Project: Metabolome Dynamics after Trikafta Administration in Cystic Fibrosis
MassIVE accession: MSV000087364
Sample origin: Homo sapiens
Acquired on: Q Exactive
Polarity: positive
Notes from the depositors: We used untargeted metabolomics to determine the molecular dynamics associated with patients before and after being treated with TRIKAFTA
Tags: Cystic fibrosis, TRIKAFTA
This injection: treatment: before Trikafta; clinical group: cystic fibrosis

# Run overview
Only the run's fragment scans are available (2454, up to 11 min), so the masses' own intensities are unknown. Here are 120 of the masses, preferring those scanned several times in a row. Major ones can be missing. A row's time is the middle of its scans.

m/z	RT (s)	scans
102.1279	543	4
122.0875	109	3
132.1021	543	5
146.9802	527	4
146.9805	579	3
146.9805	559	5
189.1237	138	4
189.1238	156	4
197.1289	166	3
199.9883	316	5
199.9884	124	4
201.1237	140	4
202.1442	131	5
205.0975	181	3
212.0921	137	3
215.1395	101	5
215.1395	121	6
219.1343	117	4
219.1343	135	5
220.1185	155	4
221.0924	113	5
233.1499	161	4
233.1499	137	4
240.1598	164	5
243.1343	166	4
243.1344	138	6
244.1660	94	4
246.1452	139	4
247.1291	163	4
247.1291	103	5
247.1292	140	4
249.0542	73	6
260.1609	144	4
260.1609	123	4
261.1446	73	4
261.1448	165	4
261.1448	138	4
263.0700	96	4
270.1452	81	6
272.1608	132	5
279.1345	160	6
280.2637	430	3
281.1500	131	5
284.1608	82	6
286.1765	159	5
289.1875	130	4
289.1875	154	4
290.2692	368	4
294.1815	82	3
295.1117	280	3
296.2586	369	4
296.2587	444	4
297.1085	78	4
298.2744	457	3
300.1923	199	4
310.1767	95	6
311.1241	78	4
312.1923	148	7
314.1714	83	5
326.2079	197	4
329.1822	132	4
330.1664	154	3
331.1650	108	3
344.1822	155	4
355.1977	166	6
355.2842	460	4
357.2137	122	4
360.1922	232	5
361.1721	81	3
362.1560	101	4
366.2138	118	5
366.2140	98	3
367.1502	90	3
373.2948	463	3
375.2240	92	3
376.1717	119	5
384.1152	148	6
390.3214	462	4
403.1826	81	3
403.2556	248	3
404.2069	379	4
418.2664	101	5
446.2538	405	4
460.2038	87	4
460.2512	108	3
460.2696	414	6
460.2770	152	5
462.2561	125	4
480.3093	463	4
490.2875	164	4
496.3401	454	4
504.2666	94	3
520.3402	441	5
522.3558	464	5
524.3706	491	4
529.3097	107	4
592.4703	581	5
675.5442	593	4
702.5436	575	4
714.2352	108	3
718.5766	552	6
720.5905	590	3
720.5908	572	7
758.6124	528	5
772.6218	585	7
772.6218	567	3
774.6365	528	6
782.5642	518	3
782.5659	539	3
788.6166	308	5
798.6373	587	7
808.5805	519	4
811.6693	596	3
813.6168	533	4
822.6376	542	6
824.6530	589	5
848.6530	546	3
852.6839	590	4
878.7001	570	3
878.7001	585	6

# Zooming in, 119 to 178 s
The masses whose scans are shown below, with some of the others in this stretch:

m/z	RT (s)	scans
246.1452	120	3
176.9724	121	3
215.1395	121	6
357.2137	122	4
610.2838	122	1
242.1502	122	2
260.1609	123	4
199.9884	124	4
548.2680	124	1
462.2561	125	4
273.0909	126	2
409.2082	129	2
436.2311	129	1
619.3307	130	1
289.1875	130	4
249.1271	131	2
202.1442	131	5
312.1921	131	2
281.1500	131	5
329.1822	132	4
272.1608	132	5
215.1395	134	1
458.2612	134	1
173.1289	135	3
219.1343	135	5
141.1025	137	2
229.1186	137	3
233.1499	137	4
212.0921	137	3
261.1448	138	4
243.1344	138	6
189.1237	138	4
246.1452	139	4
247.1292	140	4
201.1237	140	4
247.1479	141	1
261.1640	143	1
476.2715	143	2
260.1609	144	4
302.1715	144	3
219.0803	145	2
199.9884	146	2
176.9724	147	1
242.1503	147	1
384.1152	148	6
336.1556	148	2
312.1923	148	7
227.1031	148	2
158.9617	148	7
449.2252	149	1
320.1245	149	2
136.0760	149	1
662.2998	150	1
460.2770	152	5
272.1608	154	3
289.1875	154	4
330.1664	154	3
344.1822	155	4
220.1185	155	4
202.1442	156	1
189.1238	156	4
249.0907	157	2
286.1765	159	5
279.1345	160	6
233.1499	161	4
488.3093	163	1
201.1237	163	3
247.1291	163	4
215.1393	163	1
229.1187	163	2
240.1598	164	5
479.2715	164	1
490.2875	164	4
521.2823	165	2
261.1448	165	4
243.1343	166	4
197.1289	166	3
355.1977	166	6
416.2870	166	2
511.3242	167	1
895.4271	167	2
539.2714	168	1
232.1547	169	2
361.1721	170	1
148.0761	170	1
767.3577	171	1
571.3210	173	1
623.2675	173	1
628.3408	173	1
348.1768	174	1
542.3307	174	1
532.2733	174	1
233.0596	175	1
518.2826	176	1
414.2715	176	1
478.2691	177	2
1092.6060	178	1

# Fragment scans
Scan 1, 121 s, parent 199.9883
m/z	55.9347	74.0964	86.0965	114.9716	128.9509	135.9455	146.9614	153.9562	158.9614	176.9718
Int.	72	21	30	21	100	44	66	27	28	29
Likely inorganic or metal-containing ion. Confidence 0.80.

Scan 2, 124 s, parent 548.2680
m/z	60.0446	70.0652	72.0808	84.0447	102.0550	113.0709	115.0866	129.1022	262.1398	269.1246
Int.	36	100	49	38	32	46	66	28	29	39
C21H38N7O10+; most likely C21H37N7O10 as [M+H]+. No structure assigned. Confidence 0.98. Likely class: Polypeptides.
Fragment ions: 60.0446 C2H6NO+; 70.0652 C4H8N+; 72.0808 C4H10N+; 84.0447 C4H6NO+; 102.0550 C4H8NO2+; 113.0709 C5H9N2O+; 115.0866 C5H11N2O+; 129.1022 C6H13N2O+; 262.1398 C10H20N3O5+; 269.1246 C11H17N4O4+
Ranked candidates for C21H37N7O10 [M+H]+: CC(C)C(NC(=O)CNC(=O)C(CO)NC(=O)C(CCCNC(N)=O)NC(=O)C(N)CCC(=O)O)C(=O)O (in silico), p=0.12; other, p=0.88

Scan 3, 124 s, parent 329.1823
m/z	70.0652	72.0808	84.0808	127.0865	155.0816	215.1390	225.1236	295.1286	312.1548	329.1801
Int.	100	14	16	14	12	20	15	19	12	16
Tentatively Asn-Pro-Val, CC(C)C(NC(=O)C1CCCN1C(=O)C(N)CC(N)=O)C(=O)O or a related isomer (C14H24N4O5, [M+H]+). Confidence 0.68.
Fragment ions: 70.0652 C4H8N+; 72.0808 C4H10N+; 84.0808 C5H10N+; 127.0865 C6H11N2O+; 155.0816 C7H11N2O2+; 215.1390 C10H19N2O3+; 225.1236 C11H17N2O3+; 312.1548 C14H22N3O5+ (loss of NH3); 329.1801 C14H25N4O5+ precursor

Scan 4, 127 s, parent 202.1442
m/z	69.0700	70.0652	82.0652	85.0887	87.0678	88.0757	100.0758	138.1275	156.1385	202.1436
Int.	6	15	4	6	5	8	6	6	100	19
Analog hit: 1-Methylpiperidine-2-carboxylic acid | CN1CCCCC1C(=O)O | [M+H]+ | delta +58.0419 | +C3H6O. That gives C10H19NO3 ([M+H]+). Treat the relationship as a lead only.
Fragment ions: 70.0652 C4H8N+; 82.0652 C5H8N+; 100.0758 C5H10NO+; 156.1385 C9H18NO+ (loss of CH2O2); 202.1436 C10H20NO3+ precursor

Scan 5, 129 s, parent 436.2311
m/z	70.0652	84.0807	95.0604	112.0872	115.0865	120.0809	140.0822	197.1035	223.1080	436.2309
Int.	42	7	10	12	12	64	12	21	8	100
C19H30N7O5+; most likely C19H29N7O5 as [M+H]+. No structure assigned. Confidence 0.98. Likely class: Polypeptides.
Fragment ions: 70.0652 C4H8N+; 84.0807 C5H10N+; 95.0604 C5H7N2+; 112.0872 C5H10N3+; 115.0865 C5H11N2O+; 120.0809 C8H10N+; 140.0822 C6H10N3O+; 197.1035 C8H13N4O2+; 223.1080 C11H15N2O3+; 436.2309 C19H30N7O5+ precursor

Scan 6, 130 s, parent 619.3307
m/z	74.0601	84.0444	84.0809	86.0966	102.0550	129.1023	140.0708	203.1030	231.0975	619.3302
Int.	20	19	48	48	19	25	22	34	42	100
C26H47N6O11+; most likely C26H46N6O11 as [M+H]+. No structure assigned. Confidence 0.84.
Fragment ions: 74.0601 C3H8NO+; 84.0444 C4H6NO+; 84.0809 C5H10N+; 86.0966 C5H12N+; 102.0550 C4H8NO2+; 129.1023 C6H13N2O+; 140.0708 C7H10NO2+; 203.1030 C8H15N2O4+; 231.0975 C9H15N2O5+; 619.3302 C26H47N6O11+ precursor
Ranked candidates for C26H46N6O11 [M+H]+: CC(C)CC(NC(=O)C(CCC(=O)O)NC(=O)C(N)C(C)O)C(=O)NC(CCC(=O)O)C(=O)NC(CCCCN)C(=O)O (in silico), p=0.14; other, p=0.86

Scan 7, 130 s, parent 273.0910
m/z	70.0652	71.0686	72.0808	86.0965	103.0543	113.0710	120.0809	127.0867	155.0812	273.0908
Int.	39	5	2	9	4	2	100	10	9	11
C11H17N2O4S+; most likely C11H16N2O4S as [M+H]+. No structure assigned. Confidence 0.99.
Fragment ions: 70.0652 C4H8N+; 86.0965 C5H12N+; 120.0809 C8H10N+; 127.0867 C6H11N2O+; 155.0812 C7H11N2O2+; 273.0908 C11H17N2O4S+ precursor
Ranked candidates for C11H16N2O4S [M+H]+: NC(Cc1ccccc1)C(=O)NCCS(=O)(=O)O (in silico), p=0.22; other, p=0.78

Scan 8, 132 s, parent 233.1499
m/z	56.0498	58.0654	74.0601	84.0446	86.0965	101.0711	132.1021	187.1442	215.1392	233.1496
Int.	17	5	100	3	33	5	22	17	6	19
C10H21N2O4+; most likely C10H20N2O4 as [M+H]+. No structure assigned. Confidence 0.99. Likely class: Carboxylic acids and derivatives.
Fragment ions: 56.0498 C3H6N+; 58.0654 C3H8N+; 74.0601 C3H8NO+; 86.0965 C5H12N+; 101.0711 C4H9N2O+; 132.1021 C6H14NO2+; 187.1442 C9H19N2O2+ (loss of CH2O2); 215.1392 C10H19N2O3+ (loss of H2O); 233.1496 C10H21N2O4+ precursor

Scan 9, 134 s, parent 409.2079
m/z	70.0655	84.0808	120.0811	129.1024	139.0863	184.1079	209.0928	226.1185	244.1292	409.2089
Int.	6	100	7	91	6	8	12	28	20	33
Tentatively Asp-Lys-Phe, NCCCCC(NC(=O)C(N)CC(=O)O)C(=O)NC(Cc1ccccc1)C(=O)O or a related isomer (C19H28N4O6, [M+H]+). Confidence 0.70. Likely class: Polypeptides.
Fragment ions: 70.0655 C4H8N+; 84.0808 C5H10N+; 120.0811 C8H10N+; 129.1024 C6H13N2O+; 139.0863 C7H11N2O+; 184.1079 C8H14N3O2+; 209.0928 C10H13N2O3+; 226.1185 C10H16N3O3+; 244.1292 C10H18N3O4+; 409.2089 C19H29N4O6+ precursor

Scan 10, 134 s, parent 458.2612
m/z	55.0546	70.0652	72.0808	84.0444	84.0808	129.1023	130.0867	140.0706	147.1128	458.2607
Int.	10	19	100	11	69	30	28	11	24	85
C20H36N5O7+; most likely C20H37N5O8 as [M+H-H2O]+. No structure assigned. This scan alone may not settle the call. Confidence 0.81.
Fragment ions: 55.0546 C4H7+; 70.0652 C4H8N+; 72.0808 C4H10N+; 84.0444 C4H6NO+; 84.0808 C5H10N+; 129.1023 C6H13N2O+; 130.0867 C6H12NO2+; 140.0706 C7H10NO2+; 147.1128 C6H15N2O2+; 458.2607 C20H36N5O7+ precursor
Ranked candidates for C20H37N5O8 [M+H-H2O]+: CC(C)C(NC(=O)C(NC(=O)C(CCCCN)NC(=O)C(N)CCC(=O)O)C(C)O)C(=O)O (in silico), p=0.14; other, p=0.86

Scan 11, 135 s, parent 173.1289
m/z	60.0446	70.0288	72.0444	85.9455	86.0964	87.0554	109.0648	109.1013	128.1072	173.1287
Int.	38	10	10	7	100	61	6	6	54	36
The ion is C8H17N2O2+. Confidence 1.00.
Fragment ions: 60.0446 C2H6NO+; 70.0288 C3H4NO+; 72.0444 C3H6NO+; 86.0964 C5H12N+ (loss of C3H5NO2); 87.0554 C3H7N2O+ (loss of C5H10O); 109.0648 C7H9O+; 128.1072 C7H14NO+ (loss of CH3NO); 173.1287 C8H17N2O2+ precursor

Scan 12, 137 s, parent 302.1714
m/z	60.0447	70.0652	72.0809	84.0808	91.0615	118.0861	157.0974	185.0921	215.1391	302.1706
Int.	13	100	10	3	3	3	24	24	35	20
[M+H]+ of C13H23N3O5; probably Ser-Pro-Val, CC(C)C(NC(=O)C1CCCN1C(=O)C(N)CO)C(=O)O or a near isomer. Confidence 0.73. Likely class: Carboxylic acids and derivatives.
Fragment ions: 60.0447 C2H6NO+; 70.0652 C4H8N+; 72.0809 C4H10N+; 157.0974 C7H13N2O2+; 185.0921 C8H13N2O3+; 215.1391 C10H19N2O3+ (loss of C3H5NO2); 302.1706 C13H24N3O5+ precursor

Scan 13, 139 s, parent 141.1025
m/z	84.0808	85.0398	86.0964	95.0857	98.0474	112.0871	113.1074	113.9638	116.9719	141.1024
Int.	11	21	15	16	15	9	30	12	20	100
The ion is C7H13N2O+. May be an in-source fragment. Confidence 0.98.
Fragment ions: 84.0808 C5H10N+ (loss of C2H3NO); 85.0398 C3H5N2O+ (loss of C4H8); 86.0964 C5H12N+ (loss of C2HNO); 113.1074 C6H13N2+ (loss of CO); 141.1024 C7H13N2O+ precursor

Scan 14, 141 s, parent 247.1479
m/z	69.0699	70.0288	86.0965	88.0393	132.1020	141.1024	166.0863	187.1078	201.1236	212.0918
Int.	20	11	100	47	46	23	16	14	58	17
C10H20N3O4+; most likely C10H19N3O4 as [M+H]+. No structure assigned. Confidence 0.83. Likely class: Carboxylic acids and derivatives. What was isolated is the M+1 isotope of that ion.

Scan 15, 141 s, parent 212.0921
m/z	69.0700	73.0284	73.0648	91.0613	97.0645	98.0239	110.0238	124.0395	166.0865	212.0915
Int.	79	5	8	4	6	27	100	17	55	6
The ion is C10H14NO4+. Confidence 1.00. Likely class: Carboxylic acids and derivatives.
Fragment ions: 69.0700 C5H9+; 73.0284 C3H5O2+; 73.0648 C4H9O+; 97.0645 C6H9O+; 98.0239 C4H4NO2+; 110.0238 C5H4NO2+; 124.0395 C6H6NO2+ (loss of C4H8O2); 166.0865 C9H12NO2+ (loss of CH2O2); 212.0915 C10H14NO4+ precursor

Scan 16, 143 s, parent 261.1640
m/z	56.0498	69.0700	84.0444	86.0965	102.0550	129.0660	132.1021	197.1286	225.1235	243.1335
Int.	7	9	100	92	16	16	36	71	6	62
C11H22N3O4+; most likely C11H21N3O4 as [M+H]+. No structure assigned. What was isolated is the M+1 isotope of that ion. Confidence 0.88.

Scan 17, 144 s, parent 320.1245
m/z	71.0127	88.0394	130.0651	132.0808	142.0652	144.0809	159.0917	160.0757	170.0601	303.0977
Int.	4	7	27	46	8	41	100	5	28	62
[M+H]+ of C15H17N3O5; probably Tryptophyl-Aspartate, NC(Cc1c[nH]c2ccccc12)C(=O)NC(CC(=O)O)C(=O)O or a near isomer. Confidence 0.71.
Fragment ions: 71.0127 C3H3O2+; 88.0394 C3H6NO2+; 130.0651 C9H8N+; 132.0808 C9H10N+; 142.0652 C10H8N+; 144.0809 C10H10N+; 159.0917 C10H11N2+; 160.0757 C10H10NO+; 170.0601 C11H8NO+; 303.0977 C15H15N2O5+ (loss of NH3)

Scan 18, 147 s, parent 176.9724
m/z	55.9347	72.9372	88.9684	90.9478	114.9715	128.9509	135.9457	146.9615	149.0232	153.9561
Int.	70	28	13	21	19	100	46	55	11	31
Likely inorganic or metal-containing ion. Confidence 0.80.

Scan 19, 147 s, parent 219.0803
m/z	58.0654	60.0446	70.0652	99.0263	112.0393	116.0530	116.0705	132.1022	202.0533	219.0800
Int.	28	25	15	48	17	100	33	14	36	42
C8H15N2O3S+; most likely C8H14N2O3S as [M+H]+. No structure assigned. Confidence 0.97. Likely class: Carboxylic acids and derivatives.
Fragment ions: 58.0654 C3H8N+; 60.0446 C2H6NO+; 70.0652 C4H8N+; 99.0263 C5H7S+; 112.0393 C5H6NO2+; 116.0530 C5H10NS+; 116.0705 C5H10NO2+; 132.1022 C6H14NO2+ (loss of C2HNOS); 202.0533 C8H12NO3S+ (loss of NH3); 219.0800 C8H15N2O3S+ precursor
Ranked candidates for C8H14N2O3S [M+H]+: CC1(C)NC(C(=O)NCC(=O)O)CS1 (in silico), p=0.11; C=CCSCC(N)C(=O)NCC(=O)O (in silico), p=0.05; other, p=0.84

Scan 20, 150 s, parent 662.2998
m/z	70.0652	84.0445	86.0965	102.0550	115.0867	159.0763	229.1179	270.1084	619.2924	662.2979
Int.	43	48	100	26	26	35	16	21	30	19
Precursor loses HNCO to 619.2924. By mass alone: 159.0763 C6H11N2O3+, 115.0867 C5H11N2O+, 102.0550 C4H8NO2+, 86.0965 C5H12N+, 84.0445 C4H6NO+, 70.0652 C4H8N+. Possible markers: 86.0965 (leucine or isoleucine immonium), 84.0445 (glutamate or glutamine fragment), 70.0652 (proline immonium). Formula candidates: C26H44N7O13+, score 0.22. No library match.

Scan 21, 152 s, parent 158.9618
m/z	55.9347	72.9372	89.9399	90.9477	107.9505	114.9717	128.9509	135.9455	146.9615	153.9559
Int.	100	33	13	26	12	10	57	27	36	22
Likely salt cluster ion. Confidence 0.80.

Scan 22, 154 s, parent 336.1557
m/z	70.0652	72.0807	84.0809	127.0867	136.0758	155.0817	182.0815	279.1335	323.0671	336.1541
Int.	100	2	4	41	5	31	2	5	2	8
[M+H]+ of C16H21N3O5; probably Gly-Pro-Tyr, NCC(=O)N1CCCC1C(=O)NC(Cc1ccc(O)cc1)C(=O)O or a near isomer. Confidence 0.74.
Fragment ions: 70.0652 C4H8N+; 127.0867 C6H11N2O+; 136.0758 C8H10NO+; 155.0817 C7H11N2O2+; 279.1335 C14H19N2O4+ (loss of C2H3NO); 336.1541 C16H22N3O5+ precursor

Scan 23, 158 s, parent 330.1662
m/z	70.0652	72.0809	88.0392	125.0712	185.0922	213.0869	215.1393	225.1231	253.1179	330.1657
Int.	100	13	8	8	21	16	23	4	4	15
Tentatively Asp-Pro-Val, CC(C)C(NC(=O)C1CCCN1C(=O)C(N)CC(=O)O)C(=O)O or a related isomer (C14H23N3O6, [M+H]+). Confidence 0.68. Likely class: Carboxylic acids and derivatives.
Fragment ions: 70.0652 C4H8N+; 72.0809 C4H10N+; 88.0392 C3H6NO2+; 125.0712 C6H9N2O+; 185.0922 C8H13N2O3+; 213.0869 C9H13N2O4+; 215.1393 C10H19N2O3+; 225.1231 C11H17N2O3+; 253.1179 C12H17N2O4+ (loss of C2H7NO2); 330.1657 C14H24N3O6+ precursor

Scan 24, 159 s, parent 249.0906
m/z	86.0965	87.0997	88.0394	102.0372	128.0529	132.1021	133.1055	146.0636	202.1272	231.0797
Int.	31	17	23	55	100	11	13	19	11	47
C9H17N2O4S+; most likely C9H16N2O4S as [M+H]+. No structure assigned. Confidence 0.91. Likely class: Carboxylic acids and derivatives.
Fragment ions: 86.0965 C5H12N+; 88.0394 C3H6NO2+; 102.0372 C4H8NS+; 128.0529 C6H10NS+; 132.1021 C6H14NO2+; 133.1055 C7H17S+; 146.0636 C6H12NOS+; 231.0797 C9H15N2O3S+ (loss of H2O)

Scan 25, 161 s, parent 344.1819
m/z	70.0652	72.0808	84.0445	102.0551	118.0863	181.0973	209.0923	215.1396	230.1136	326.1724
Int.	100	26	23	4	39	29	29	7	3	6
C15H26N3O6+; most likely C15H25N3O6 as [M+H]+. No structure assigned. Confidence 1.00.
Fragment ions: 70.0652 C4H8N+; 72.0808 C4H10N+; 84.0445 C4H6NO+; 118.0863 C5H12NO2+; 181.0973 C9H13N2O2+; 209.0923 C10H13N2O3+; 215.1396 C10H19N2O3+; 326.1724 C15H24N3O5+ (loss of H2O)
Ranked candidates for C15H25N3O6 [M+H]+: Glu-Pro-Val, CC(C)C(NC(=O)C1CCCN1C(=O)C(N)CCC(=O)O)C(=O)O, p=0.25; Glu-Val-Pro, CC(C)C(NC(=O)C(N)CCC(=O)O)C(=O)N1CCCC1C(=O)O, p=0.12; other, p=0.63

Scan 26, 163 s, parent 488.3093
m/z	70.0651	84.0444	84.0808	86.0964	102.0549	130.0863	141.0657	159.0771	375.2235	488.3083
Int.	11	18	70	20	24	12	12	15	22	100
By mass alone: 141.0657 C6H9N2O2+, 130.0863 C6H12NO2+, 102.0549 C4H8NO2+, 86.0964 C5H12N+, 84.0808 C5H10N+, 84.0444 C4H6NO+, 70.0651 C4H8N+. Possible markers: 86.0964 (leucine or isoleucine immonium), 84.0808 (lysine or pipecolate immonium), 84.0444 (glutamate or glutamine fragment). No formula scored well. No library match.

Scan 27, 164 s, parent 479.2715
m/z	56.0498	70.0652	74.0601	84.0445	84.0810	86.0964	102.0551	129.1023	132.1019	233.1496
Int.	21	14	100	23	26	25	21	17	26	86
By mass alone: 132.1019 C6H14NO2+, 129.1023 C6H13N2O+, 102.0551 C4H8NO2+, 86.0964 C5H12N+, 84.0810 C5H10N+, 84.0445 C4H6NO+, 74.0601 C3H8NO+, 70.0652 C4H8N+, 56.0498 C3H6N+. Possible markers: 86.0964 (leucine or isoleucine immonium), 84.0810 (lysine or pipecolate immonium), 84.0445 (glutamate or glutamine fragment). Formula candidates: C20H39N4O9+, score 0.28. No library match.

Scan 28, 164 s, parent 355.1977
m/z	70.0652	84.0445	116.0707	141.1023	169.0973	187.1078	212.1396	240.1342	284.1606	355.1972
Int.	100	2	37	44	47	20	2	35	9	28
[M+H]+ of C16H26N4O5; probably CC(N)C(=O)N1CCCC1C(=O)NC(C)C(=O)N1CCCC1C(=O)O or a near isomer. Confidence 0.78.
Fragment ions: 70.0652 C4H8N+; 116.0707 C5H10NO2+; 141.1023 C7H13N2O+; 169.0973 C8H13N2O2+; 187.1078 C8H15N2O3+; 240.1342 C11H18N3O3+; 284.1606 C13H22N3O4+ (loss of C3H5NO); 355.1972 C16H27N4O5+ precursor

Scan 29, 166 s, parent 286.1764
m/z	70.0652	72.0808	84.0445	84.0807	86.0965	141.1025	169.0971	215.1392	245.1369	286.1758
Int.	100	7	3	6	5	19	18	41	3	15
Tentatively Ala-Pro-Val, CC(N)C(=O)N1CCCC1C(=O)NC(C(=O)O)C(C)C or a related isomer (C13H23N3O4, [M+H]+). Confidence 0.66.
Fragment ions: 70.0652 C4H8N+; 72.0808 C4H10N+; 84.0807 C5H10N+; 86.0965 C5H12N+; 141.1025 C7H13N2O+; 169.0971 C8H13N2O2+; 215.1392 C10H19N2O3+ (loss of C3H5NO); 286.1758 C13H24N3O4+ precursor

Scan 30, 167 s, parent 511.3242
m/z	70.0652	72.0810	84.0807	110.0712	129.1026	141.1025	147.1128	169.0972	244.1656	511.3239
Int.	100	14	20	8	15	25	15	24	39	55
C24H43N6O6+; most likely C24H42N6O6 as [M+H]+. No structure assigned. Confidence 0.99. Likely class: Polypeptides.
Fragment ions: 70.0652 C4H8N+; 72.0810 C4H10N+; 84.0807 C5H10N+; 110.0712 C5H8N3+; 129.1026 C6H13N2O+; 141.1025 C7H13N2O+; 147.1128 C6H15N2O2+; 169.0972 C8H13N2O2+; 244.1656 C11H22N3O3+; 511.3239 C24H43N6O6+ precursor
Ranked candidates for C24H42N6O6 [M+H]+: CC(N)C(=O)N1CCCC1C(=O)NC(C(=O)N1CCCC1C(=O)NC(CCCCN)C(=O)O)C(C)C (in silico), p=0.07; CC(NC(=O)C1CCCN1)C(=O)NC(C(=O)N1CCCC1C(=O)NC(CCCCN)C(=O)O)C(C)C (in silico), p=0.03; other, p=0.90

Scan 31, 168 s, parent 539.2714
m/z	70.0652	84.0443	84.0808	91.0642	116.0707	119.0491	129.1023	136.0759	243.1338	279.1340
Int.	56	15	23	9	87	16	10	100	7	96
By mass alone: 136.0759 C8H10NO+, 129.1023 C6H13N2O+, 116.0707 C5H10NO2+, 84.0808 C5H10N+, 84.0443 C4H6NO+, 70.0652 C4H8N+. Possible markers: 136.0759 (tyrosine immonium), 84.0808 (lysine or pipecolate immonium), 70.0652 (proline immonium). Formula candidates: C25H39N4O9+, score 0.14. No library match.

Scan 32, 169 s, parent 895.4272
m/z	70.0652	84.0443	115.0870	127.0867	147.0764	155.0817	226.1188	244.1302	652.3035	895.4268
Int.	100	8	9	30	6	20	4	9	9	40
Tentative composition C37H59N12O14+. Confidence 0.62.
Fragment ions: 70.0652 C4H8N+; 84.0443 C4H6NO+; 115.0870 C5H11N2O+; 127.0867 C6H11N2O+; 147.0764 C5H11N2O3+; 155.0817 C7H11N2O2+; 226.1188 C10H16N3O3+; 895.4268 C37H59N12O14+ precursor

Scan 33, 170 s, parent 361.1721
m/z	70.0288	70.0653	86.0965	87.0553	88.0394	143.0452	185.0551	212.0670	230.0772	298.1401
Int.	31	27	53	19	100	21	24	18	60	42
Tentatively Asp-Asn-Ile, CCC(C)C(NC(=O)C(CC(N)=O)NC(=O)C(N)CC(=O)O)C(=O)O or a related isomer (C14H24N4O7, [M+H]+). Confidence 0.52.
Fragment ions: 70.0288 C3H4NO+; 70.0653 C4H8N+; 86.0965 C5H12N+; 87.0553 C3H7N2O+; 88.0394 C3H6NO2+; 143.0452 C5H7N2O3+; 185.0551 C7H9N2O4+; 212.0670 C8H10N3O4+; 230.0772 C8H12N3O5+; 298.1401 C13H20N3O5+ (loss of CH5NO2)
Ranked candidates for C14H24N4O7 [M+H]+: Asp-Asn-Ile, CCC(C)C(NC(=O)C(CC(N)=O)NC(=O)C(N)CC(=O)O)C(=O)O, p=0.41; Asn-Asp-Ile, CCC(C)C(NC(=O)C(CC(=O)O)NC(=O)C(N)CC(N)=O)C(=O)O, p=0.03; Asp-Asn-Leu, CC(C)CC(NC(=O)C(CC(N)=O)NC(=O)C(N)CC(=O)O)C(=O)O, p=0.03; other, p=0.53

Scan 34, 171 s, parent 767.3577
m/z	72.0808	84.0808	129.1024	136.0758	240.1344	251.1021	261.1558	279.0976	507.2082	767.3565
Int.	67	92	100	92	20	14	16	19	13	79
By mass alone: 136.0758 C8H10NO+, 129.1024 C6H13N2O+, 84.0808 C5H10N+, 72.0808 C4H10N+. Possible markers: 136.0758 (tyrosine immonium), 84.0808 (lysine or pipecolate immonium). No formula scored well. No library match.

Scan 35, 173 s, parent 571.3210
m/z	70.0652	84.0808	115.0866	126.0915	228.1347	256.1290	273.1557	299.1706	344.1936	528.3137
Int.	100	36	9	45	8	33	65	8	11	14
C24H43N8O8+; most likely C24H42N8O8 as [M+H]+. No structure assigned. Confidence 0.90. Likely class: Polypeptides.
Fragment ions: 70.0652 C4H8N+; 84.0808 C5H10N+; 115.0866 C5H11N2O+; 126.0915 C7H12NO+; 228.1347 C10H18N3O3+; 256.1290 C11H18N3O4+; 273.1557 C11H21N4O4+; 344.1936 C14H26N5O5+; 528.3137 C23H42N7O7+ (loss of HNCO)
Ranked candidates for C24H42N8O8 [M+H]+: CC(=O)NCCCCC(NC(=O)CN)C(=O)NC(C)C(=O)N1CCCC1C(=O)NC(CCCNC(N)=O)C(=O)O (in silico), p=0.15; other, p=0.85

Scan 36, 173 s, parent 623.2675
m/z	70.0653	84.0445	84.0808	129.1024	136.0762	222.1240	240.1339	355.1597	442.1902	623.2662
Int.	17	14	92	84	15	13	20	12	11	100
C27H39N6O11+; most likely C27H38N6O11 as [M+H]+. No structure assigned. Confidence 0.90.
Fragment ions: 70.0653 C4H8N+; 84.0445 C4H6NO+; 84.0808 C5H10N+; 129.1024 C6H13N2O+; 136.0762 C8H10NO+; 222.1240 C11H16N3O2+; 240.1339 C11H18N3O3+; 355.1597 C14H27O10+; 623.2662 C27H39N6O11+ precursor
Ranked candidates for C27H38N6O11 [M+H]+: NCCCCC(NC(=O)C1CCC(=O)N1)C(=O)NC(CC(=O)O)C(=O)NC(CO)C(=O)NC(Cc1ccc(O)cc1)C(=O)O (in silico), p=0.20; other, p=0.80

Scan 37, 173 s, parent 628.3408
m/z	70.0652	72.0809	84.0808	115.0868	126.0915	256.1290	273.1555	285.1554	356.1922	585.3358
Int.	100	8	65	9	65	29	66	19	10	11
Tentative composition C26H46N9O9+. Confidence 0.53.
Fragment ions: 70.0652 C4H8N+; 72.0809 C4H10N+; 84.0808 C5H10N+; 115.0868 C5H11N2O+; 126.0915 C7H12NO+; 256.1290 C11H18N3O4+; 273.1555 C11H21N4O4+; 585.3358 C25H45N8O8+ (loss of HNCO)

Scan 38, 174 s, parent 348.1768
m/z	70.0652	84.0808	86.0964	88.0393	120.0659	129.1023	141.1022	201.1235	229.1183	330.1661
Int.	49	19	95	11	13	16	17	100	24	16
Tentatively Ile-Asp-Thr, CCC(C)C(N)C(=O)NC(CC(=O)O)C(=O)NC(C(=O)O)C(C)O or a related isomer (C14H25N3O7, [M+H]+). Confidence 0.51. Likely class: Polypeptides.
Fragment ions: 70.0652 C4H8N+; 84.0808 C5H10N+; 86.0964 C5H12N+; 88.0393 C3H6NO2+; 120.0659 C4H10NO3+; 129.1023 C6H13N2O+; 141.1022 C7H13N2O+; 201.1235 C9H17N2O3+; 229.1183 C10H17N2O4+; 330.1661 C14H24N3O6+ (loss of H2O)
Ranked candidates for C14H25N3O7 [M+H]+: Ile-Asp-Thr, CCC(C)C(N)C(=O)NC(CC(=O)O)C(=O)NC(C(=O)O)C(C)O, p=0.35; Leu-Asp-Thr, CC(C)CC(N)C(=O)NC(CC(=O)O)C(=O)NC(C(=O)O)C(C)O, p=0.05; other, p=0.60

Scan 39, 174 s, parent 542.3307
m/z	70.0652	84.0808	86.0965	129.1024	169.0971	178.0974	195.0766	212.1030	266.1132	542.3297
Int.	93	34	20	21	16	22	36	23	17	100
C24H44N7O7+; most likely C24H43N7O7 as [M+H]+. No structure assigned. Confidence 0.99.
Fragment ions: 70.0652 C4H8N+; 84.0808 C5H10N+; 86.0965 C5H12N+; 129.1024 C6H13N2O+; 169.0971 C8H13N2O2+; 178.0974 C9H12N3O+; 195.0766 C9H11N2O3+; 212.1030 C9H14N3O3+; 266.1132 C12H16N3O4+; 542.3297 C24H44N7O7+ precursor

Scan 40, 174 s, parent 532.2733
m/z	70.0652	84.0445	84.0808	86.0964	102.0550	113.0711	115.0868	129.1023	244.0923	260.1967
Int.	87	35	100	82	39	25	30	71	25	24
C21H38N7O9+; most likely C21H37N7O9 as [M+H]+. No structure assigned. Confidence 0.92. Likely class: Polypeptides. This scan alone may not settle the call.
Fragment ions: 70.0652 C4H8N+; 84.0445 C4H6NO+; 84.0808 C5H10N+; 86.0964 C5H12N+; 102.0550 C4H8NO2+; 113.0711 C5H9N2O+; 115.0868 C5H11N2O+; 129.1023 C6H13N2O+; 244.0923 C9H14N3O5+; 260.1967 C12H26N3O3+

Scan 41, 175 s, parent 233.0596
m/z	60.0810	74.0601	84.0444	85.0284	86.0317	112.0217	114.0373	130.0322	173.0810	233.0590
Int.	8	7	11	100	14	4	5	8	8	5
Tentative composition C8H13N2O4S+. Confidence 0.78.
Fragment ions: 60.0810 C3H10N+; 74.0601 C3H8NO+; 84.0444 C4H6NO+; 85.0284 C4H5O2+; 112.0217 C5H6NS+; 114.0373 C5H8NS+; 130.0322 C5H8NOS+; 173.0810 C8H13O4+ (loss of N2S); 233.0590 C8H13N2O4S+ precursor

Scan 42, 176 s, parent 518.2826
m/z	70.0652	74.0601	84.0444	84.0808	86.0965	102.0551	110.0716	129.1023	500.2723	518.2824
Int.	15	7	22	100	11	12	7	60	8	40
C22H40N5O9+; most likely C22H39N5O9 as [M+H]+. No structure assigned. Confidence 0.96. Likely class: Polypeptides.
Fragment ions: 70.0652 C4H8N+; 74.0601 C3H8NO+; 84.0444 C4H6NO+; 84.0808 C5H10N+; 86.0965 C5H12N+; 102.0551 C4H8NO2+; 110.0716 C5H8N3+; 129.1023 C6H13N2O+; 500.2723 C22H38N5O8+ (loss of H2O); 518.2824 C22H40N5O9+ precursor
Ranked candidates for C22H39N5O9 [M+H]+: CC(C)CC(NC(=O)C(CCC(=O)O)NC(=O)C(CCC(=O)O)NC(=O)C(N)CCCCN)C(=O)O (in silico), p=0.17; CCC(C)C(NC(=O)C(CCC(=O)O)NC(=O)C(CCC(=O)O)NC(=O)C(N)CCCCN)C(=O)O (in silico), p=0.05; other, p=0.78

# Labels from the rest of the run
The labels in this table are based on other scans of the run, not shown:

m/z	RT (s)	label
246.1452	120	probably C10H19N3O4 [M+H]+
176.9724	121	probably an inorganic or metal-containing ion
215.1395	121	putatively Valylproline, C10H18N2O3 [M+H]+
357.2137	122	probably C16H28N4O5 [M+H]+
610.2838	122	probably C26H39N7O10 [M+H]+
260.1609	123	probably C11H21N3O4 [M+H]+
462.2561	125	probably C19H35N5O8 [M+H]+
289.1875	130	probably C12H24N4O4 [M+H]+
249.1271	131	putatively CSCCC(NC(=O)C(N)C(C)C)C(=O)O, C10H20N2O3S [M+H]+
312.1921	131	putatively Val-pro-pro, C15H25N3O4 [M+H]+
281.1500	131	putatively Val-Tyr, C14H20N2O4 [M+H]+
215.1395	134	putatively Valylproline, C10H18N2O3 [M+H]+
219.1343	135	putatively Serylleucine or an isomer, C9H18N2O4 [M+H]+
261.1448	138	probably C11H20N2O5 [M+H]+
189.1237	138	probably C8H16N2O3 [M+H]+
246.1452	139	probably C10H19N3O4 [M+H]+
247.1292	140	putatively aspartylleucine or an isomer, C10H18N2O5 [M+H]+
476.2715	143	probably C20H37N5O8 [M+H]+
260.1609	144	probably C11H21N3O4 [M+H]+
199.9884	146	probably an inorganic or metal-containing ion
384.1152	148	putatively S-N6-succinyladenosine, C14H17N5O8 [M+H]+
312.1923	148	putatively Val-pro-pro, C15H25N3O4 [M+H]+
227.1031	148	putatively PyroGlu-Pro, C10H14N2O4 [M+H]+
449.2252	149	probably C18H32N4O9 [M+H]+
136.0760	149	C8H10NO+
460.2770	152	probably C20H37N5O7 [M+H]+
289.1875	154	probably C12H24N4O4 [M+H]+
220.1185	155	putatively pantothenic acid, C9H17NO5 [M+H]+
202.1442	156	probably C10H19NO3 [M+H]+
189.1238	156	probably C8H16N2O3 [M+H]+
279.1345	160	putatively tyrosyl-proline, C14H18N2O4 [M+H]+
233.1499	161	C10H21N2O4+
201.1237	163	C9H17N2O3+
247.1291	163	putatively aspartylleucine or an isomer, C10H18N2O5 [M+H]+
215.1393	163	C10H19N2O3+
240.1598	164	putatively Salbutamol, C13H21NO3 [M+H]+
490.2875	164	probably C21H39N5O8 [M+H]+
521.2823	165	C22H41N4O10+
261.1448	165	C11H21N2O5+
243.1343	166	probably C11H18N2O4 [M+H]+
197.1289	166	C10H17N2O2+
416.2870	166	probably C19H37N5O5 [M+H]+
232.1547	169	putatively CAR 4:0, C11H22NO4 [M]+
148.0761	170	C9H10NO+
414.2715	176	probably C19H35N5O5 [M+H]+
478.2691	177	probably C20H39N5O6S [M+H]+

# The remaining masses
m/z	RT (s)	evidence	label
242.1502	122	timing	probably [M+H-H2O]+ of the molecule that gives 260.1609 (C11H21N3O4)
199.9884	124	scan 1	probably an inorganic or metal-containing ion
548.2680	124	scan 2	probably C21H37N7O10 [M+H]+
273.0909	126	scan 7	probably C11H16N2O4S [M+H]+
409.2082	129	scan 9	tentatively Asp-Lys-Phe or an isomer, C19H28N4O6 [M+H]+
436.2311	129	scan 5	probably C19H29N7O5 [M+H]+
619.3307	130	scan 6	probably C26H46N6O11 [M+H]+
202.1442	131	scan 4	probably C10H19NO3 [M+H]+
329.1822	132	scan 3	tentatively Asn-Pro-Val or an isomer, C14H24N4O5 [M+H]+
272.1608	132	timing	probably [M+H-NH3]+ of the molecule that gives 289.1875 (C12H24N4O4)
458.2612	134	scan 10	probably C20H37N5O8 [M+H-H2O]+
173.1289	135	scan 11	C8H17N2O2+
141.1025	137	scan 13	C7H13N2O+
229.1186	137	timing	probably [M+H-H2O]+ of the molecule that gives 247.1292 (putatively aspartylleucine or an isomer)
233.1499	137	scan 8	probably C10H20N2O4 [M+H]+
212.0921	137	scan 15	C10H14NO4+
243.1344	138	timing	probably [M+H-H2O]+ of the molecule that gives 261.1448 (C11H20N2O5)
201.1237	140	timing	probably [M+H-H2O]+ of the molecule that gives 219.1343 (putatively Serylleucine or an isomer)
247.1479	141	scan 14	perhaps an isotope peak of C10H20N3O4+
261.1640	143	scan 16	perhaps an isotope peak of C11H22N3O4+
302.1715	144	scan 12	likely Ser-Pro-Val or an isomer, C13H23N3O5 [M+H]+
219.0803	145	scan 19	probably C8H14N2O3S [M+H]+
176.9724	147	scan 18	probably an inorganic or metal-containing ion
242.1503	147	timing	probably [M+H-H2O]+ of the molecule that gives 260.1609 (C11H21N3O4)
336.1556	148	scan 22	likely Gly-Pro-Tyr or an isomer, C16H21N3O5 [M+H]+
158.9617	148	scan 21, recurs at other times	probably a salt cluster ion (perhaps background, or a peak's tail)
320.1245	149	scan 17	likely Tryptophyl-Aspartate or an isomer, C15H17N3O5 [M+H]+
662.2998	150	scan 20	unknown
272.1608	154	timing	probably [M+H-NH3]+ of the molecule that gives 289.1875 (C12H24N4O4)
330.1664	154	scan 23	tentatively Asp-Pro-Val or an isomer, C14H23N3O6 [M+H]+
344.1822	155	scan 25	probably C15H25N3O6 [M+H]+
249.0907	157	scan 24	probably C9H16N2O4S [M+H]+
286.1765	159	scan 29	tentatively Ala-Pro-Val or an isomer, C13H23N3O4 [M+H]+
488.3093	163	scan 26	unknown
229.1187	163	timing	probably [M+H-H2O]+ of the molecule that gives 247.1291 (putatively aspartylleucine or an isomer)
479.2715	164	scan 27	unknown
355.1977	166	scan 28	likely CC(N)C(=O)N1CCCC1C(=O)NC(C)C(=O)N1CCCC1C(=O)O or an isomer, C16H26N4O5 [M+H]+
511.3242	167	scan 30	probably C24H42N6O6 [M+H]+
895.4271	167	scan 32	tentatively C37H59N12O14+
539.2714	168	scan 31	unknown
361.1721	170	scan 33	tentatively Asp-Asn-Ile or an isomer, C14H24N4O7 [M+H]+
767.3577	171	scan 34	unknown
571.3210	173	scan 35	probably C24H42N8O8 [M+H]+
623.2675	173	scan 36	probably C27H38N6O11 [M+H]+
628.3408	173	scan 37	tentatively C26H46N9O9+
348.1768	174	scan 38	tentatively Ile-Asp-Thr or an isomer, C14H25N3O7 [M+H]+
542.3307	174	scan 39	probably C24H43N7O7 [M+H]+
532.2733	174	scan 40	probably C21H37N7O9 [M+H]+
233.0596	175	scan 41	tentatively C8H13N2O4S+
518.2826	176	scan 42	probably C22H39N5O9 [M+H]+
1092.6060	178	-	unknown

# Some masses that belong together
- At 123 s, 2 masses probably come from one molecule, C11H21N3O4: 260.1609 [M+H]+ and 242.1502 [M+H-H2O]+.
- At 130 s, 2 masses probably come from one molecule, C12H24N4O4: 289.1875 [M+H]+ and 272.1608 [M+H-NH3]+.
- At 135 s, 2 masses probably come from one molecule, putatively Serylleucine or an isomer (C9H18N2O4): 219.1343 [M+H]+ and 201.1237 [M+H-H2O]+.
- At 138 s, 2 masses probably come from one molecule, C11H20N2O5: 261.1448 [M+H]+ and 243.1344 [M+H-H2O]+.
- At 140 s, 2 masses probably come from one molecule, putatively aspartylleucine or an isomer (C10H18N2O5): 247.1292 [M+H]+ and 229.1186 [M+H-H2O]+.
- At 144 s, 2 masses probably come from one molecule, C11H21N3O4: 260.1609 [M+H]+ and 242.1503 [M+H-H2O]+.
- At 154 s, 2 masses probably come from one molecule, C12H24N4O4: 289.1875 [M+H]+ and 272.1608 [M+H-NH3]+.
- At 163 s, 2 masses probably come from one molecule, putatively aspartylleucine or an isomer (C10H18N2O5): 247.1291 [M+H]+ and 229.1187 [M+H-H2O]+.